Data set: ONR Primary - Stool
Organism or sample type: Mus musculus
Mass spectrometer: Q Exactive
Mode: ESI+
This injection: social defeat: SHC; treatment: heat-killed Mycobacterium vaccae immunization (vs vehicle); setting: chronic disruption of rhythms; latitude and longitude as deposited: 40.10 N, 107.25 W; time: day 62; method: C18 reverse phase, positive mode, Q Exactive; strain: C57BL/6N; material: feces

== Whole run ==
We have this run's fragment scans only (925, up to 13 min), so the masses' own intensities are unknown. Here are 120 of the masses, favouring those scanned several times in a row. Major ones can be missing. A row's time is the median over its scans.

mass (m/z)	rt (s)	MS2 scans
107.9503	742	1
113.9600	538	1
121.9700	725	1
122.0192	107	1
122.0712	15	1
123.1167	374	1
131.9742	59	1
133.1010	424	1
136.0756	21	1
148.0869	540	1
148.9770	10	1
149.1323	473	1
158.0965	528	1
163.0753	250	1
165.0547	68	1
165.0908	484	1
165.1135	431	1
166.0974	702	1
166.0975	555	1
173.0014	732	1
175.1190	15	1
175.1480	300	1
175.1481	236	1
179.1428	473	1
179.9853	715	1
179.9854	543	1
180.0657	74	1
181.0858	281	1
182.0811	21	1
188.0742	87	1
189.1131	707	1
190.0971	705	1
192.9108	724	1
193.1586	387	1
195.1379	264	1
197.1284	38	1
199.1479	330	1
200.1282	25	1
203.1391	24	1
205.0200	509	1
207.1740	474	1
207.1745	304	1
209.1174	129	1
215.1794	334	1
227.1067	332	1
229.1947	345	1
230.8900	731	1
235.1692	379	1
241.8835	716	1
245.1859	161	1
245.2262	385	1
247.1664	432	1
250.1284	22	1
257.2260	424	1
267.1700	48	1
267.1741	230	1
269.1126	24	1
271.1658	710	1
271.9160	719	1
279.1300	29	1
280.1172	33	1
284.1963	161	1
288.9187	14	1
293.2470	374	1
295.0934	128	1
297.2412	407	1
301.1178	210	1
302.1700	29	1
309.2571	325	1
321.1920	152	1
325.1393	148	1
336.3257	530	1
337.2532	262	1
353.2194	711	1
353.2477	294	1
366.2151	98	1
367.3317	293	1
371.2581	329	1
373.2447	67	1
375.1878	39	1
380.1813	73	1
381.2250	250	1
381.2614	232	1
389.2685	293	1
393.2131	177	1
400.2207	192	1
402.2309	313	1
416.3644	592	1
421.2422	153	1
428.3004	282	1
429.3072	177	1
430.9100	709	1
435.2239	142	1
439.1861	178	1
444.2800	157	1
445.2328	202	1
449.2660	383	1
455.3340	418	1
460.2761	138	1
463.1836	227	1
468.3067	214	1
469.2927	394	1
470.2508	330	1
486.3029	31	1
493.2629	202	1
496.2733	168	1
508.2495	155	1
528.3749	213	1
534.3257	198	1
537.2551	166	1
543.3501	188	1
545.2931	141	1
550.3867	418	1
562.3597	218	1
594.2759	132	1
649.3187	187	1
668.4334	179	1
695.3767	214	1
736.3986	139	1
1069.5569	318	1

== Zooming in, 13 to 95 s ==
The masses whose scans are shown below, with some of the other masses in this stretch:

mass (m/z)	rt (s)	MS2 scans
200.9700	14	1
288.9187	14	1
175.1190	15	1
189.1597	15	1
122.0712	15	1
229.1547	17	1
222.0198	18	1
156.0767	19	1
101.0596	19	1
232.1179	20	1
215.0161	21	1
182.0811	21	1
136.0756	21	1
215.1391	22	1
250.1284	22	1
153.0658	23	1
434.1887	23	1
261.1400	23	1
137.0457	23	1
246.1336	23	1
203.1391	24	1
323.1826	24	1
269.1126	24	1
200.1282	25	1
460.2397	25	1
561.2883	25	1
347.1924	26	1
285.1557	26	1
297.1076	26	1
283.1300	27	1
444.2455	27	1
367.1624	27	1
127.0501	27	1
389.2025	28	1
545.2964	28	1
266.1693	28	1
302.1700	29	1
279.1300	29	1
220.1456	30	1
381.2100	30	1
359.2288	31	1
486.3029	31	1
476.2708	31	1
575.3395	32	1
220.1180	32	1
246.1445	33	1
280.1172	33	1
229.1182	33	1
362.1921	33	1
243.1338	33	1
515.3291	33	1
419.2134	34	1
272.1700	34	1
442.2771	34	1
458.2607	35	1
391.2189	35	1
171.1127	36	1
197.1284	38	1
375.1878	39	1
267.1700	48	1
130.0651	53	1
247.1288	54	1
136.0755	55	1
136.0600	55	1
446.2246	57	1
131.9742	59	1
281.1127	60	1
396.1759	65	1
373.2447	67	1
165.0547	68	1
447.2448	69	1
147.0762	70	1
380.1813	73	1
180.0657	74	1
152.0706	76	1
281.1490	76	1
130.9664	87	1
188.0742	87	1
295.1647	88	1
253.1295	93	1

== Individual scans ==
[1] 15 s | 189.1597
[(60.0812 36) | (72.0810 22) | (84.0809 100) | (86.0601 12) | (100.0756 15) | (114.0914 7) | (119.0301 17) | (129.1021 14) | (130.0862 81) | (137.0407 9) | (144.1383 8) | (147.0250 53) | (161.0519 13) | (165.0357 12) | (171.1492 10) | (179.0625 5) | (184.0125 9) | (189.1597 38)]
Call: Ion formula C9H21N2O2+; adduct and structure open. Estimated probability 1.00. Likely class: Carboxylic acids and derivatives.
Fragment ions:
60.0812 C3H10N+
72.0810 C4H10N+
84.0809 C5H10N+
86.0601 C4H8NO+
100.0756 C5H10NO+
114.0914 C6H12NO+
129.1021 C6H13N2O+
130.0862 C6H12NO2+
144.1383 C8H18NO+
171.1492 C9H19N2O+
189.1597 precursor

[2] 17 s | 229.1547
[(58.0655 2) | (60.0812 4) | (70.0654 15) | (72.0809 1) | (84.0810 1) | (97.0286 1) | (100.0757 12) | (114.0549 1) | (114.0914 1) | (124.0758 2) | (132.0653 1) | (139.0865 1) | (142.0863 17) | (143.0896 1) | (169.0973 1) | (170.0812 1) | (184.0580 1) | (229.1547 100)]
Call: Ion formula C11H21N2O3+; adduct and structure open. Estimated probability 0.99. Likely class: Carboxylic acids and derivatives.
Fragment ions:
58.0655 C3H8N+
60.0812 C3H10N+
70.0654 C4H8N+
72.0809 C4H10N+
84.0810 C5H10N+
100.0757 C5H10NO+
114.0549 C5H8NO2+
114.0914 C6H12NO+
124.0758 C7H10NO+
132.0653 C5H10NO3+
139.0865 C7H11N2O+
142.0863 C7H12NO2+
170.0812 C8H12NO3+
229.1547 precursor

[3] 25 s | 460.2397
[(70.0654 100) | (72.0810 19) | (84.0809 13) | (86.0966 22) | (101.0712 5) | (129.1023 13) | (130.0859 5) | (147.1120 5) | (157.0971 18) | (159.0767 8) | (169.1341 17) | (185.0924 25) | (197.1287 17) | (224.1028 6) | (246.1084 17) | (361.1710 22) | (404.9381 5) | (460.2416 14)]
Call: Best ion formula, uncertain: C19H34N5O8+. The call may need more than this one scan. Estimated probability 0.69.
Fragment ions:
70.0654 C4H8N+
72.0810 C4H10N+
84.0809 C5H10N+
86.0966 C5H12N+
101.0712 C4H9N2O+
129.1023 C6H13N2O+
130.0859 C6H12NO2+
147.1120 C6H15N2O2+
157.0971 C7H13N2O2+
159.0767 C6H11N2O3+
169.1341 C9H17N2O+
185.0924 C8H13N2O3+
197.1287 C10H17N2O2+
224.1028 C10H14N3O3+
246.1084 C9H16N3O5+
361.1710 C14H25N4O7+
460.2416 precursor

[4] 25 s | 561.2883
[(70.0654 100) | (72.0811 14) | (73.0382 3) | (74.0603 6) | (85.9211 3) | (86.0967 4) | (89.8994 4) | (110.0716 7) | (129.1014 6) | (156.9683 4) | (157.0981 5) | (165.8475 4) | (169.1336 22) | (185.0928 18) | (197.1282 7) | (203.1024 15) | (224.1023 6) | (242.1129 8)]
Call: Fragments with one fitting formula: 169.1336 C9H17N2O+, 110.0716 C5H8N3+, 74.0603 C3H8NO+, 72.0811 C4H10N+, 70.0654 C4H8N+. Commonly read as 70.0654 (proline immonium), though other structures fit. No formula scored well. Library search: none.

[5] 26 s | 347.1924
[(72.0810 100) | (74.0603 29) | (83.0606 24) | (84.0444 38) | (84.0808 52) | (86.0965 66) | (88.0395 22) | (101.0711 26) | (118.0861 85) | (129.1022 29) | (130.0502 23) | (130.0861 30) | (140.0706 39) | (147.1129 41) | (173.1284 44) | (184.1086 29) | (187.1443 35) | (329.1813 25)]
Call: Best ion formula, uncertain: C14H27N4O6+. Estimated probability 0.61.
Fragment ions:
72.0810 C4H10N+
74.0603 C3H8NO+
83.0606 C4H7N2+
84.0444 C4H6NO+
84.0808 C5H10N+
86.0965 C5H12N+
88.0395 C3H6NO2+
101.0711 C4H9N2O+
118.0861 C5H12NO2+
129.1022 C6H13N2O+
130.0502 C5H8NO3+
130.0861 C6H12NO2+
140.0706 C7H10NO2+
147.1129 C6H15N2O2+
173.1284 C8H17N2O2+
184.1086 C8H14N3O2+
187.1443 C9H19N2O2+
329.1813 C14H25N4O5+

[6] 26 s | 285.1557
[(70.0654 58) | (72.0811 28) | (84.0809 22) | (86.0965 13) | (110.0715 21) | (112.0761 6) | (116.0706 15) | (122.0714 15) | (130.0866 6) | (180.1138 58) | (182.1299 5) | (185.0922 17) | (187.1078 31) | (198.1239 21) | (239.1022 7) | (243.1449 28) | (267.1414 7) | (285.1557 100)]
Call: C12H21N4O4+; most likely C12H20N4O4 as [M+H]+. No structure assigned. Estimated probability 0.74.
Fragment ions:
70.0654 C4H8N+
72.0811 C4H10N+
84.0809 C5H10N+
86.0965 C5H12N+
110.0715 C5H8N3+
116.0706 C5H10NO2+
122.0714 C6H8N3+
130.0866 C6H12NO2+
180.1138 C9H14N3O+
185.0922 C8H13N2O3+
187.1078 C8H15N2O3+
198.1239 C9H16N3O2+
239.1022 C11H15N2O4+
243.1449 C10H19N4O3+
285.1557 precursor
Structure candidates for C12H20N4O4 [M+H]+, most likely first:
CC(=O)NC(CCCN=C1NC(=O)C(C)N1C)C(=O)O (in silico), p=13%
not listed, p=87%

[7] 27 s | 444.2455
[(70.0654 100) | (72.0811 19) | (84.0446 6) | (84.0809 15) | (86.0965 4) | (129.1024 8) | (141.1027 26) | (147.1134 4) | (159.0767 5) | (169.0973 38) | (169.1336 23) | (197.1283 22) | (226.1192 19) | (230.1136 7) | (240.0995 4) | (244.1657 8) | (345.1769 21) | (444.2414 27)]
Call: Best ion formula, uncertain: C19H34N5O7+. Estimated probability 0.69.
Fragment ions:
70.0654 C4H8N+
72.0811 C4H10N+
84.0446 C4H6NO+
84.0809 C5H10N+
86.0965 C5H12N+
129.1024 C6H13N2O+
141.1027 C7H13N2O+
147.1134 C6H15N2O2+
159.0767 C6H11N2O3+
169.0973 C8H13N2O2+
169.1336 C9H17N2O+
197.1283 C10H17N2O2+
226.1192 C10H16N3O3+
230.1136 C9H16N3O4+
244.1657 C11H22N3O3+
345.1769 C14H25N4O6+
444.2414 precursor

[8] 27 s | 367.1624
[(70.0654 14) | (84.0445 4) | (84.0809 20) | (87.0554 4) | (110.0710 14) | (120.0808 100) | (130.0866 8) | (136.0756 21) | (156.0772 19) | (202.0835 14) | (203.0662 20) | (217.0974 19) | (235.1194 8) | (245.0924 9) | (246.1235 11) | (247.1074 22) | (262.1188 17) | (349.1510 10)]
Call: C16H23N4O6+; most likely C16H22N4O6 as [M+H]+. No structure assigned. Estimated probability 0.89. Likely class: Polypeptides.
Fragment ions:
70.0654 C4H8N+
84.0445 C4H6NO+
84.0809 C5H10N+
87.0554 C3H7N2O+
110.0710 C5H8N3+
120.0808 C8H10N+
130.0866 C6H12NO2+
136.0756 C8H10NO+
156.0772 C6H10N3O2+
203.0662 C7H11N2O5+
217.0974 C12H13N2O2+
235.1194 C11H15N4O2+
245.0924 C13H13N2O3+
246.1235 C13H16N3O2+
247.1074 C13H15N2O3+
262.1188 C13H16N3O3+
349.1510 C16H21N4O5+
Structure candidates for C16H22N4O6 [M+H]+, most likely first:
Phe-Ser-Asn, NC(=O)CC(NC(=O)C(CO)NC(=O)C(N)Cc1ccccc1)C(=O)O, p=6%
Ser-Phe-Asn, NC(=O)CC(NC(=O)C(Cc1ccccc1)NC(=O)C(N)CO)C(=O)O, p=4%
Asn-Phe-Ser, NC(=O)CC(N)C(=O)NC(Cc1ccccc1)C(=O)NC(CO)C(=O)O, p=3%
not listed, p=87%

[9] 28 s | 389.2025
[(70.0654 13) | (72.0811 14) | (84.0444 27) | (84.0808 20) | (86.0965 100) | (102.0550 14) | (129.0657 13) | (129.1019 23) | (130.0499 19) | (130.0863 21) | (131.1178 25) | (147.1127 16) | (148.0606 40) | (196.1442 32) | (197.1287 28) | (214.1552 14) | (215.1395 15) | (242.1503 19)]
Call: C16H29N4O7+; most likely C16H28N4O7 as [M+H]+. No structure assigned. Estimated probability 0.95.
Fragment ions:
70.0654 C4H8N+
72.0811 C4H10N+
84.0444 C4H6NO+
84.0808 C5H10N+
86.0965 C5H12N+
102.0550 C4H8NO2+
129.0657 C5H9N2O2+
129.1019 C6H13N2O+
130.0499 C5H8NO3+
130.0863 C6H12NO2+
131.1178 C6H15N2O+
147.1127 C6H15N2O2+
148.0606 C5H10NO4+
196.1442 C10H18N3O+
197.1287 C10H17N2O2+
214.1552 C10H20N3O2+
215.1395 C10H19N2O3+
242.1503 C11H20N3O3+

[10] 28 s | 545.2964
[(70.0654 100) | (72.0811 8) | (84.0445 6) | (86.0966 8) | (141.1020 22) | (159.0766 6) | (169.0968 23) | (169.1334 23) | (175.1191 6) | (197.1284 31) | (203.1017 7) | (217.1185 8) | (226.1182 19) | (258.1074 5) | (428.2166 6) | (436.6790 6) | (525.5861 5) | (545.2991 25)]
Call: Fragments with one fitting formula: 169.1334 C9H17N2O+, 159.0766 C6H11N2O3+, 141.1020 C7H13N2O+, 86.0966 C5H12N+, 84.0445 C4H6NO+, 72.0811 C4H10N+, 70.0654 C4H8N+. Commonly read as 70.0654 (proline immonium), though other structures fit. Tentative formulas, best first: C28H41N4O7+, score 0.18. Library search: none.

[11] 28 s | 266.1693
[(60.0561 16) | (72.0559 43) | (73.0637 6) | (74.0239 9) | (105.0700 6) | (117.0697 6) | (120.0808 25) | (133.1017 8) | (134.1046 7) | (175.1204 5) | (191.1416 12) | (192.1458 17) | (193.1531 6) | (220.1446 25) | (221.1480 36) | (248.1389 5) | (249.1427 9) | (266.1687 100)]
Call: Precursor loses NH3 to 249.1427, CH3NO to 221.1480. Fragments with one fitting formula: 133.1017 C10H13+, 120.0808 C8H10N+, 117.0697 C9H9+, 105.0700 C8H9+, 74.0239 C2H4NO2+, 72.0559 C2H6N3+. Commonly read as 120.0808 (phenylalanine immonium), though other structures fit. No formula scored well. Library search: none.

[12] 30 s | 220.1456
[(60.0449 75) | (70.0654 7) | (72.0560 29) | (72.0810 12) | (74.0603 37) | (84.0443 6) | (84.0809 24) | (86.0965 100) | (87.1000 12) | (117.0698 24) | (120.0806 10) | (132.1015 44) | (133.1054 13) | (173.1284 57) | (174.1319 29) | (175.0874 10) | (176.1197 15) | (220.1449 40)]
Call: Fragments with one fitting formula: 120.0806 C8H10N+, 117.0698 C9H9+, 86.0965 C5H12N+, 84.0809 C5H10N+, 84.0443 C4H6NO+, 74.0603 C3H8NO+, 72.0810 C4H10N+, 72.0560 C2H6N3+, 70.0654 C4H8N+, 60.0449 C2H6NO+. Commonly read as 86.0965 (leucine or isoleucine immonium), 84.0809 (lysine or pipecolate immonium), though other structures fit. No formula scored well. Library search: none.

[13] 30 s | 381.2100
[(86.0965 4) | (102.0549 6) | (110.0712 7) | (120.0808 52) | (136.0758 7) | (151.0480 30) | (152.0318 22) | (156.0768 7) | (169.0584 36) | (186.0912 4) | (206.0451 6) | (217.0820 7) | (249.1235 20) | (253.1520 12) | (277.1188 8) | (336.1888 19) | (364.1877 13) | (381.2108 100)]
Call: C16H30N4NaO5+; most likely C16H30N4O5 as [M+Na]+. No structure assigned. Estimated probability 0.91.
Fragment ions:
86.0965 C5H12N+
102.0549 C4H8NO2+
110.0712 C5H8N3+
120.0808 C8H10N+
136.0758 C8H10NO+
151.0480 C5H8N2NaO2+
152.0318 C5H7NNaO3+
156.0768 C6H10N3O2+
169.0584 C5H10N2NaO3+
186.0912 C12H12NO+
206.0451 C10H8NO4+
217.0820 C8H13N2O5+
249.1235 C13H17N2O3+
253.1520 C11H22N2NaO3+
336.1888 C15H27N3NaO4+
381.2108 precursor

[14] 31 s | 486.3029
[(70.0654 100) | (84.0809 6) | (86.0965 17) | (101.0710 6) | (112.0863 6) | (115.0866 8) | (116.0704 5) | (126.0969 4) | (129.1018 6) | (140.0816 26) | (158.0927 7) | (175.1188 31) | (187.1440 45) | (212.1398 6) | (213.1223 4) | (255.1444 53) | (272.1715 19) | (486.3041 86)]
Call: C21H40N7O6+; most likely C21H39N7O6 as [M+H]+. No structure assigned. Estimated probability 0.99.
Fragment ions:
70.0654 C4H8N+
84.0809 C5H10N+
86.0965 C5H12N+
101.0710 C4H9N2O+
112.0863 C5H10N3+
115.0866 C5H11N2O+
116.0704 C5H10NO2+
129.1018 C6H13N2O+
140.0816 C6H10N3O+
158.0927 C6H12N3O2+
175.1188 C6H15N4O2+
187.1440 C9H19N2O2+
212.1398 C10H18N3O2+
255.1444 C11H19N4O3+
272.1715 C11H22N5O3+
486.3041 precursor

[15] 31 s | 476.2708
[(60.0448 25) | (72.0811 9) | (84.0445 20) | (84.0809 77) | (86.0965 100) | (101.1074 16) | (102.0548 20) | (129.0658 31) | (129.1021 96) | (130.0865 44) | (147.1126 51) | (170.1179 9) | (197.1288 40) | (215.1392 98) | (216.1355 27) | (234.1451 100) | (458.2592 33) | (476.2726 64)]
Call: C20H38N5O8+; most likely C20H37N5O8 as [M+H]+. No structure assigned. Estimated probability 1.00. Likely class: Polypeptides.
Fragment ions:
60.0448 C2H6NO+
72.0811 C4H10N+
84.0445 C4H6NO+
84.0809 C5H10N+
86.0965 C5H12N+
101.1074 C5H13N2+
102.0548 C4H8NO2+
129.0658 C5H9N2O2+
129.1021 C6H13N2O+
130.0865 C6H12NO2+
147.1126 C6H15N2O2+
170.1179 C9H16NO2+
197.1288 C10H17N2O2+
215.1392 C10H19N2O3+
234.1451 C9H20N3O4+
476.2726 precursor
Structure candidates for C20H37N5O8 [M+H]+, most likely first:
CCC(C)C(NC(=O)C(N)CCC(=O)O)C(=O)NC(CO)C(=O)NC(CCCCN)C(=O)O (in silico), p=8%
CC(C)CC(NC(=O)C(N)CCC(=O)O)C(=O)NC(CO)C(=O)NC(CCCCN)C(=O)O (in silico), p=4%
not listed, p=88%

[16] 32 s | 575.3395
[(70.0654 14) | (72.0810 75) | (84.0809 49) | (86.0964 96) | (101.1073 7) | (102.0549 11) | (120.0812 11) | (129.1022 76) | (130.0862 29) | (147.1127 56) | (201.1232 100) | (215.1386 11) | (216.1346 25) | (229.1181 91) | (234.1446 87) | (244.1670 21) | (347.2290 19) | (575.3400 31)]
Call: C25H47N6O9+; most likely C25H46N6O9 as [M+H]+. No structure assigned. Estimated probability 1.00. Likely class: Carboxylic acids and derivatives.
Fragment ions:
70.0654 C4H8N+
72.0810 C4H10N+
84.0809 C5H10N+
86.0964 C5H12N+
101.1073 C5H13N2+
102.0549 C4H8NO2+
120.0812 C8H10N+
129.1022 C6H13N2O+
130.0862 C6H12NO2+
147.1127 C6H15N2O2+
201.1232 C9H17N2O3+
215.1386 C10H19N2O3+
216.1346 C9H18N3O3+
229.1181 C10H17N2O4+
234.1446 C9H20N3O4+
347.2290 C15H31N4O5+
575.3400 precursor
Structure candidates for C25H46N6O9 [M+H]+, most likely first:
CCC(C)C(NC(=O)C(CCC(=O)O)NC(=O)C(N)C(C)C)C(=O)NC(CO)C(=O)NC(CCCCN)C(=O)O (in silico), p=13%
not listed, p=87%

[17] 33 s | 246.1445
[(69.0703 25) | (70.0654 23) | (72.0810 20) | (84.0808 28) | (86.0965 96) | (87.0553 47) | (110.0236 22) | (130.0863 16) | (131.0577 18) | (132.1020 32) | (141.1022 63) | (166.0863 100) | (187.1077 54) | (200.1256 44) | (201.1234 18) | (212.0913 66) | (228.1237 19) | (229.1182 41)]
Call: C10H20N3O4+; most likely C10H19N3O4 as [M+H]+. No structure assigned. Estimated probability 0.95. Likely class: Carboxylic acids and derivatives.
Fragment ions:
69.0703 C5H9+
70.0654 C4H8N+
72.0810 C4H10N+
84.0808 C5H10N+
86.0965 C5H12N+
87.0553 C3H7N2O+
110.0236 C5H4NO2+
130.0863 C6H12NO2+
132.1020 C6H14NO2+
141.1022 C7H13N2O+
166.0863 C9H12NO2+
187.1077 C8H15N2O3+
201.1234 C9H17N2O3+
229.1182 C10H17N2O4+
Structure candidates for C10H19N3O4 [M+H]+, most likely first:
Asparaginyl-Isoleucine, CCC(C)C(NC(=O)C(N)CC(N)=O)C(=O)O, p=18%
Asn-Leu, CC(C)CC(NC(=O)C(N)CC(N)=O)C(=O)O, p=4%
not listed, p=78%

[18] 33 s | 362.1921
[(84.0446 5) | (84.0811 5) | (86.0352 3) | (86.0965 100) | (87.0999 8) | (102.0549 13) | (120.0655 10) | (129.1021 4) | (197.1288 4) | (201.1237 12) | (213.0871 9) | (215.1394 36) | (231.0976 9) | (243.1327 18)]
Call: C15H28N3O7+; most likely C15H27N3O7 as [M+H]+. No structure assigned. Estimated probability 0.99. Likely class: Polypeptides.
Fragment ions:
84.0446 C4H6NO+
84.0811 C5H10N+
86.0965 C5H12N+
102.0549 C4H8NO2+
120.0655 C4H10NO3+
129.1021 C6H13N2O+
197.1288 C10H17N2O2+
201.1237 C9H17N2O3+
213.0871 C9H13N2O4+
215.1394 C10H19N2O3+
231.0976 C9H15N2O5+
Structure candidates for C15H27N3O7 [M+H]+, most likely first:
Leu-Glu-Thr, CC(C)CC(N)C(=O)NC(CCC(=O)O)C(=O)NC(C(=O)O)C(C)O, p=12%
Ile-Glu-Thr, CCC(C)C(N)C(=O)NC(CCC(=O)O)C(=O)NC(C(=O)O)C(C)O, p=7%
not listed, p=81%

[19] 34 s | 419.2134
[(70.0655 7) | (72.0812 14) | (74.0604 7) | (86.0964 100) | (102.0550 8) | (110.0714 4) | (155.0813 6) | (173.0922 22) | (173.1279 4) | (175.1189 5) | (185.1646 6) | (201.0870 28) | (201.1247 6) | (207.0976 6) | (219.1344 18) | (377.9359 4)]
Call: C17H31N4O8+; most likely C17H30N4O8 as [M+H]+. No structure assigned. Estimated probability 0.93. Likely class: Polypeptides.
Fragment ions:
70.0655 C4H8N+
72.0812 C4H10N+
74.0604 C3H8NO+
86.0964 C5H12N+
102.0550 C4H8NO2+
155.0813 C7H11N2O2+
173.0922 C7H13N2O3+
173.1279 C8H17N2O2+
175.1189 C6H15N4O2+
185.1646 C10H21N2O+
201.0870 C8H13N2O4+
207.0976 C7H15N2O5+
219.1344 C9H19N2O4+

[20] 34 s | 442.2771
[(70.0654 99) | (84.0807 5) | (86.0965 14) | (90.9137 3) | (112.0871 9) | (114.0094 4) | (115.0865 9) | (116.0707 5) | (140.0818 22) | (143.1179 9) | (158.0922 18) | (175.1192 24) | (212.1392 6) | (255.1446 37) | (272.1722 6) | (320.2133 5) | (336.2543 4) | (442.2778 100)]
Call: C19H36N7O5+; most likely C19H35N7O5 as [M+H]+. No structure assigned. Estimated probability 0.98.
Fragment ions:
70.0654 C4H8N+
84.0807 C5H10N+
86.0965 C5H12N+
112.0871 C5H10N3+
115.0865 C5H11N2O+
116.0707 C5H10NO2+
140.0818 C6H10N3O+
143.1179 C7H15N2O+
158.0922 C6H12N3O2+
175.1192 C6H15N4O2+
212.1392 C10H18N3O2+
255.1446 C11H19N4O3+
272.1722 C11H22N5O3+
442.2778 precursor

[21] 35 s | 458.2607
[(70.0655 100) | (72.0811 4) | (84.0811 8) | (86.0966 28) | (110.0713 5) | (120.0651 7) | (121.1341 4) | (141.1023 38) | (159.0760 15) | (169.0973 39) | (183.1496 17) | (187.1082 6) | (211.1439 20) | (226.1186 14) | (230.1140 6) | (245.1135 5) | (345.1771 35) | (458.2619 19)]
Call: C20H36N5O7+; most likely C20H35N5O7 as [M+H]+. No structure assigned. Estimated probability 0.95. Likely class: Polypeptides.
Fragment ions:
70.0655 C4H8N+
72.0811 C4H10N+
84.0811 C5H10N+
86.0966 C5H12N+
110.0713 C5H8N3+
120.0651 C4H10NO3+
141.1023 C7H13N2O+
159.0760 C6H11N2O3+
169.0973 C8H13N2O2+
183.1496 C10H19N2O+
187.1082 C8H15N2O3+
211.1439 C11H19N2O2+
226.1186 C10H16N3O3+
230.1140 C9H16N3O4+
245.1135 C10H17N2O5+
345.1771 C14H25N4O6+
458.2619 precursor

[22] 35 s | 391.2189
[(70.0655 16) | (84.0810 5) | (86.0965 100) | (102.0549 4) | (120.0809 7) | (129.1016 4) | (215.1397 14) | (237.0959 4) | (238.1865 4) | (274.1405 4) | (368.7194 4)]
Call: Fragments with one fitting formula: 120.0809 C8H10N+, 86.0965 C5H12N+, 84.0810 C5H10N+, 70.0655 C4H8N+. Commonly read as 86.0965 (leucine or isoleucine immonium), 70.0655 (proline immonium), though other structures fit. Tentative formulas, best first: C16H31N4O7+, score 0.19. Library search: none.

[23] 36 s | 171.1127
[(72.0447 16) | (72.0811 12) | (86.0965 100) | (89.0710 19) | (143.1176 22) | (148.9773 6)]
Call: Ion formula C8H15N2O2+; adduct and structure open. Estimated probability 1.00.
Fragment ions:
72.0447 C3H6NO+
72.0811 C4H10N+
86.0965 C5H12N+
89.0710 C3H9N2O+
143.1176 C7H15N2O+

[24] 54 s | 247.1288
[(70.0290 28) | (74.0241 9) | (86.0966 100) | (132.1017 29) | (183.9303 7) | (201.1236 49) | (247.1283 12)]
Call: C10H19N2O5+; most likely C10H18N2O5 as [M+H]+. No structure assigned. Estimated probability 0.99.
Fragment ions:
70.0290 C3H4NO+
74.0241 C2H4NO2+
86.0966 C5H12N+
132.1017 C6H14NO2+
201.1236 C9H17N2O3+
247.1283 precursor
Structure candidates for C10H18N2O5 [M+H]+, most likely first:
beta-Aspartylleucine, CC(C)CC(NC(=O)CC(N)C(=O)O)C(=O)O, p=43%
Asp-Ile, CCC(C)C(NC(=O)C(N)CC(=O)O)C(=O)O, p=3%
not listed, p=54%

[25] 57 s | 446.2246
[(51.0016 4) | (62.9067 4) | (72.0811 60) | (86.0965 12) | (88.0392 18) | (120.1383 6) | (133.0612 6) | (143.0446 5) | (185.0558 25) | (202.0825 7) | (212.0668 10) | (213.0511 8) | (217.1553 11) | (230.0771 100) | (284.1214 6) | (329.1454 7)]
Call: C18H32N5O8+; most likely C18H31N5O8 as [M+H]+. No structure assigned. Estimated probability 0.98.
Fragment ions:
72.0811 C4H10N+
86.0965 C5H12N+
88.0392 C3H6NO2+
133.0612 C4H9N2O3+
143.0446 C5H7N2O3+
185.0558 C7H9N2O4+
202.0825 C7H12N3O4+
212.0668 C8H10N3O4+
213.0511 C8H9N2O5+
217.1553 C10H21N2O3+
230.0771 C8H12N3O5+
329.1454 C13H21N4O6+
Structure candidates for C18H31N5O8 [M+H]+, most likely first:
CC(C)C(NC(=O)C(NC(=O)C(CC(N)=O)NC(=O)C(N)CC(=O)O)C(C)C)C(=O)O (in silico), p=18%
not listed, p=82%

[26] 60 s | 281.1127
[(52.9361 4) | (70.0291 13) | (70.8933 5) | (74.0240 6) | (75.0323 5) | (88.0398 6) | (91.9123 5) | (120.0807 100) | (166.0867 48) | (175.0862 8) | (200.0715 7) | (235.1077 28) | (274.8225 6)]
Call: Tentatively beta-aspartyl-phenylalanine, NC(CC(=O)NC(Cc1ccccc1)C(=O)O)C(=O)O (C13H16N2O5, [M+H]+). Estimated probability 0.60.
Fragment ions:
70.0291 C3H4NO+
74.0240 C2H4NO2+
88.0398 C3H6NO2+
120.0807 C8H10N+
166.0867 C9H12NO2+
175.0862 C10H11N2O+
200.0715 C12H10NO2+
235.1077 C12H15N2O3+
Structure candidates for C13H16N2O5 [M+H]+, most likely first:
beta-aspartyl-phenylalanine, NC(CC(=O)NC(Cc1ccccc1)C(=O)O)C(=O)O, p=60%
Asp-Phe, NC(CC(=O)O)C(=O)NC(Cc1ccccc1)C(=O)O, p=5%
not listed, p=35%

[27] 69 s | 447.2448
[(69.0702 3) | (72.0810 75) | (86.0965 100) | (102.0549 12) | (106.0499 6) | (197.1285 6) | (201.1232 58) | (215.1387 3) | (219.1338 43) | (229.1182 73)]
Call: C19H35N4O8+; most likely C19H34N4O8 as [M+H]+. No structure assigned. Estimated probability 1.00. Likely class: Polypeptides.
Fragment ions:
72.0810 C4H10N+
86.0965 C5H12N+
102.0549 C4H8NO2+
106.0499 C3H8NO3+
197.1285 C10H17N2O2+
201.1232 C9H17N2O3+
219.1338 C9H19N2O4+
229.1182 C10H17N2O4+
Structure candidates for C19H34N4O8 [M+H]+, most likely first:
CCC(C)C(NC(=O)C(CCC(=O)O)NC(=O)C(N)C(C)C)C(=O)NC(CO)C(=O)O (in silico), p=16%
not listed, p=84%

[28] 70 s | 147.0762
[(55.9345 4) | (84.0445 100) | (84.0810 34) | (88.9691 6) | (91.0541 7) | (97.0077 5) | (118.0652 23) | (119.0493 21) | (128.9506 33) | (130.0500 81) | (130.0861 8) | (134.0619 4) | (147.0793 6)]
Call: Tentatively Glutamine, NC(=O)CCC(N)C(=O)O (C5H10N2O3, [M+H]+). Estimated probability 0.50.
Fragment ions:
84.0445 C4H6NO+
130.0500 C5H8NO3+
Structure candidates for C5H10N2O3 [M+H]+, most likely first:
Glutamine, NC(=O)CCC(N)C(=O)O, p=50%
not listed, p=50%

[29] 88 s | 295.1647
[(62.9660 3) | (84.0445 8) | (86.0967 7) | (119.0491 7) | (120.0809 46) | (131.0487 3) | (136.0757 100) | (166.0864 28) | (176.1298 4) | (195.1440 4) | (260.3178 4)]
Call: [M+H]+ of C15H22N2O4. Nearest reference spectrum H-Tyr-Leu-OH, NC(Cc1ccc(O)cc1)C(=O)NC(CC(C)C)C(=O)O; the fit is partial, so an isomer is as likely. Compound class: Organic acids and derivatives > Carboxylic acids and derivatives.
Fragment ions:
84.0445 C4H6NO+
86.0967 C5H12N+
119.0491 C8H7O+
120.0809 C8H10N+
136.0757 C8H10NO+
166.0864 C9H12NO2+

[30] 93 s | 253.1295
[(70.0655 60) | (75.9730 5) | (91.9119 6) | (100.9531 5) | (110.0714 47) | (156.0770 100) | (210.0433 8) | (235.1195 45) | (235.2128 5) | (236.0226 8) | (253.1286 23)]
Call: Likely Pro-His, O=C(O)C(Cc1cnc[nH]1)NC(=O)C1CCCN1 or a close isomer (C11H16N4O3, [M+H]+). Estimated probability 0.76. Likely class: Carboxylic acids and derivatives.
Fragment ions:
70.0655 C4H8N+
110.0714 C5H8N3+
156.0770 C6H10N3O2+
235.1195 C11H15N4O2+
253.1286 precursor

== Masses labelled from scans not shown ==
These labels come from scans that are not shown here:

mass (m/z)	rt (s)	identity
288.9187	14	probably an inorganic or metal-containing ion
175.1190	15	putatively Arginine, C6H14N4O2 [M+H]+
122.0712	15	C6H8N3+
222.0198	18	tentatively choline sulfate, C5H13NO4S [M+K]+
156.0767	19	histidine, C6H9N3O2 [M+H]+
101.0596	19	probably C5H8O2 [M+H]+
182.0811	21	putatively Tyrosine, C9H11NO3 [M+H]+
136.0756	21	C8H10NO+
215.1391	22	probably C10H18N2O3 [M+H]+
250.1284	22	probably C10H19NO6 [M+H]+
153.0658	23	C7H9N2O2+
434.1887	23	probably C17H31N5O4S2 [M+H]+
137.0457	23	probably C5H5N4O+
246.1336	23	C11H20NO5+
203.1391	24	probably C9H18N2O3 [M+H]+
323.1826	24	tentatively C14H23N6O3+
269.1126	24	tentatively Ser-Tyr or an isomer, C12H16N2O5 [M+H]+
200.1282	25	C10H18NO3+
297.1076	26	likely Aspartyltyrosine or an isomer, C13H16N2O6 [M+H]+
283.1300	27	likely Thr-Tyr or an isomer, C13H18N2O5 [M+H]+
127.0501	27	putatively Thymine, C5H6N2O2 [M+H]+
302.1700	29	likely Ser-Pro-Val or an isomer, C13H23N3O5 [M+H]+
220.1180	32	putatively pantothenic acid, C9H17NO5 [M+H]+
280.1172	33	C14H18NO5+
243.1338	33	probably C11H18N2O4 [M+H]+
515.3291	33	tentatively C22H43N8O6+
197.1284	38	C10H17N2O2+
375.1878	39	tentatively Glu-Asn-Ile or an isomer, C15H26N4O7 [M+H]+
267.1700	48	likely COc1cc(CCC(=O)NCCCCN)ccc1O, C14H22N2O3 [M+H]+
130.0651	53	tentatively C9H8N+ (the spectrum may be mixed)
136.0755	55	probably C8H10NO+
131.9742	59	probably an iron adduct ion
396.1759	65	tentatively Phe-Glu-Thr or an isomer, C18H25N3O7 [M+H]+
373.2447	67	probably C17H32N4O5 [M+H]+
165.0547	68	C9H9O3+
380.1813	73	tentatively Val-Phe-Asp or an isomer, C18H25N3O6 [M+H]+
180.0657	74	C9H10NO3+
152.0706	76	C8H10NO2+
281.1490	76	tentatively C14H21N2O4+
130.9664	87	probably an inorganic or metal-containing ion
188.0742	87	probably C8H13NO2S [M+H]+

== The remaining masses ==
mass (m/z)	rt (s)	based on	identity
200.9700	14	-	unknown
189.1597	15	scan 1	C9H21N2O2+
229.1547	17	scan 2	C11H21N2O3+
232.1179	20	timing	probably [M+H-H2O]+ of the molecule that gives 250.1284 (C10H19NO6)
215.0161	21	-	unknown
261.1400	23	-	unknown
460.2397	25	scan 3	tentatively C19H34N5O8+
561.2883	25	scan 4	unknown
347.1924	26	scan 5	tentatively C14H27N4O6+
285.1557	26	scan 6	probably C12H20N4O4 [M+H]+
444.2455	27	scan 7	tentatively C19H34N5O7+
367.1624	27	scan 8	probably C16H22N4O6 [M+H]+
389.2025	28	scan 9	probably C16H28N4O7 [M+H]+
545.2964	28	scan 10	unknown
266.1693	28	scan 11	unknown
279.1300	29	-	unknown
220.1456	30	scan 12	unknown
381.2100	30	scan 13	probably C16H30N4O5 [M+Na]+
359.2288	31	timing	probably [M+H]+ of the molecule that gives 381.2100 (C16H30N4O5)
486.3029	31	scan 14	probably C21H39N7O6 [M+H]+
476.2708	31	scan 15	probably C20H37N5O8 [M+H]+
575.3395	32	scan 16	probably C25H46N6O9 [M+H]+
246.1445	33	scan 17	probably C10H19N3O4 [M+H]+
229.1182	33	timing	probably [M+H-NH3]+ of the molecule that gives 246.1445 (C10H19N3O4)
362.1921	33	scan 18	probably C15H27N3O7 [M+H]+
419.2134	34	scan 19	probably C17H30N4O8 [M+H]+
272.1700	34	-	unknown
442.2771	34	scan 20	probably C19H35N7O5 [M+H]+
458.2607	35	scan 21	probably C20H35N5O7 [M+H]+
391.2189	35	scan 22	unknown
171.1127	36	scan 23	C8H15N2O2+
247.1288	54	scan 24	probably C10H18N2O5 [M+H]+
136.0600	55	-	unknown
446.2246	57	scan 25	probably C18H31N5O8 [M+H]+
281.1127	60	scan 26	tentatively beta-aspartyl-phenylalanine, C13H16N2O5 [M+H]+
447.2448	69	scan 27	probably C19H34N4O8 [M+H]+
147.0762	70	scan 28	tentatively Glutamine, C5H10N2O3 [M+H]+
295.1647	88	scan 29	tentatively H-Tyr-Leu-OH or an isomer, C15H22N2O4 [M+H]+
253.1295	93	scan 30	likely Pro-His or an isomer, C11H16N4O3 [M+H]+

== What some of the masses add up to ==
- At 22 s, 2 masses probably come from one molecule, C10H19NO6: 250.1284 [M+H]+ and 232.1179 [M+H-H2O]+.
- At 30 s, 2 masses probably come from one molecule, C16H30N4O5: 381.2100 [M+Na]+ and 359.2288 [M+H]+.
- At 33 s, 2 masses probably come from one molecule, C10H19N3O4: 246.1445 [M+H]+ and 229.1182 [M+H-NH3]+.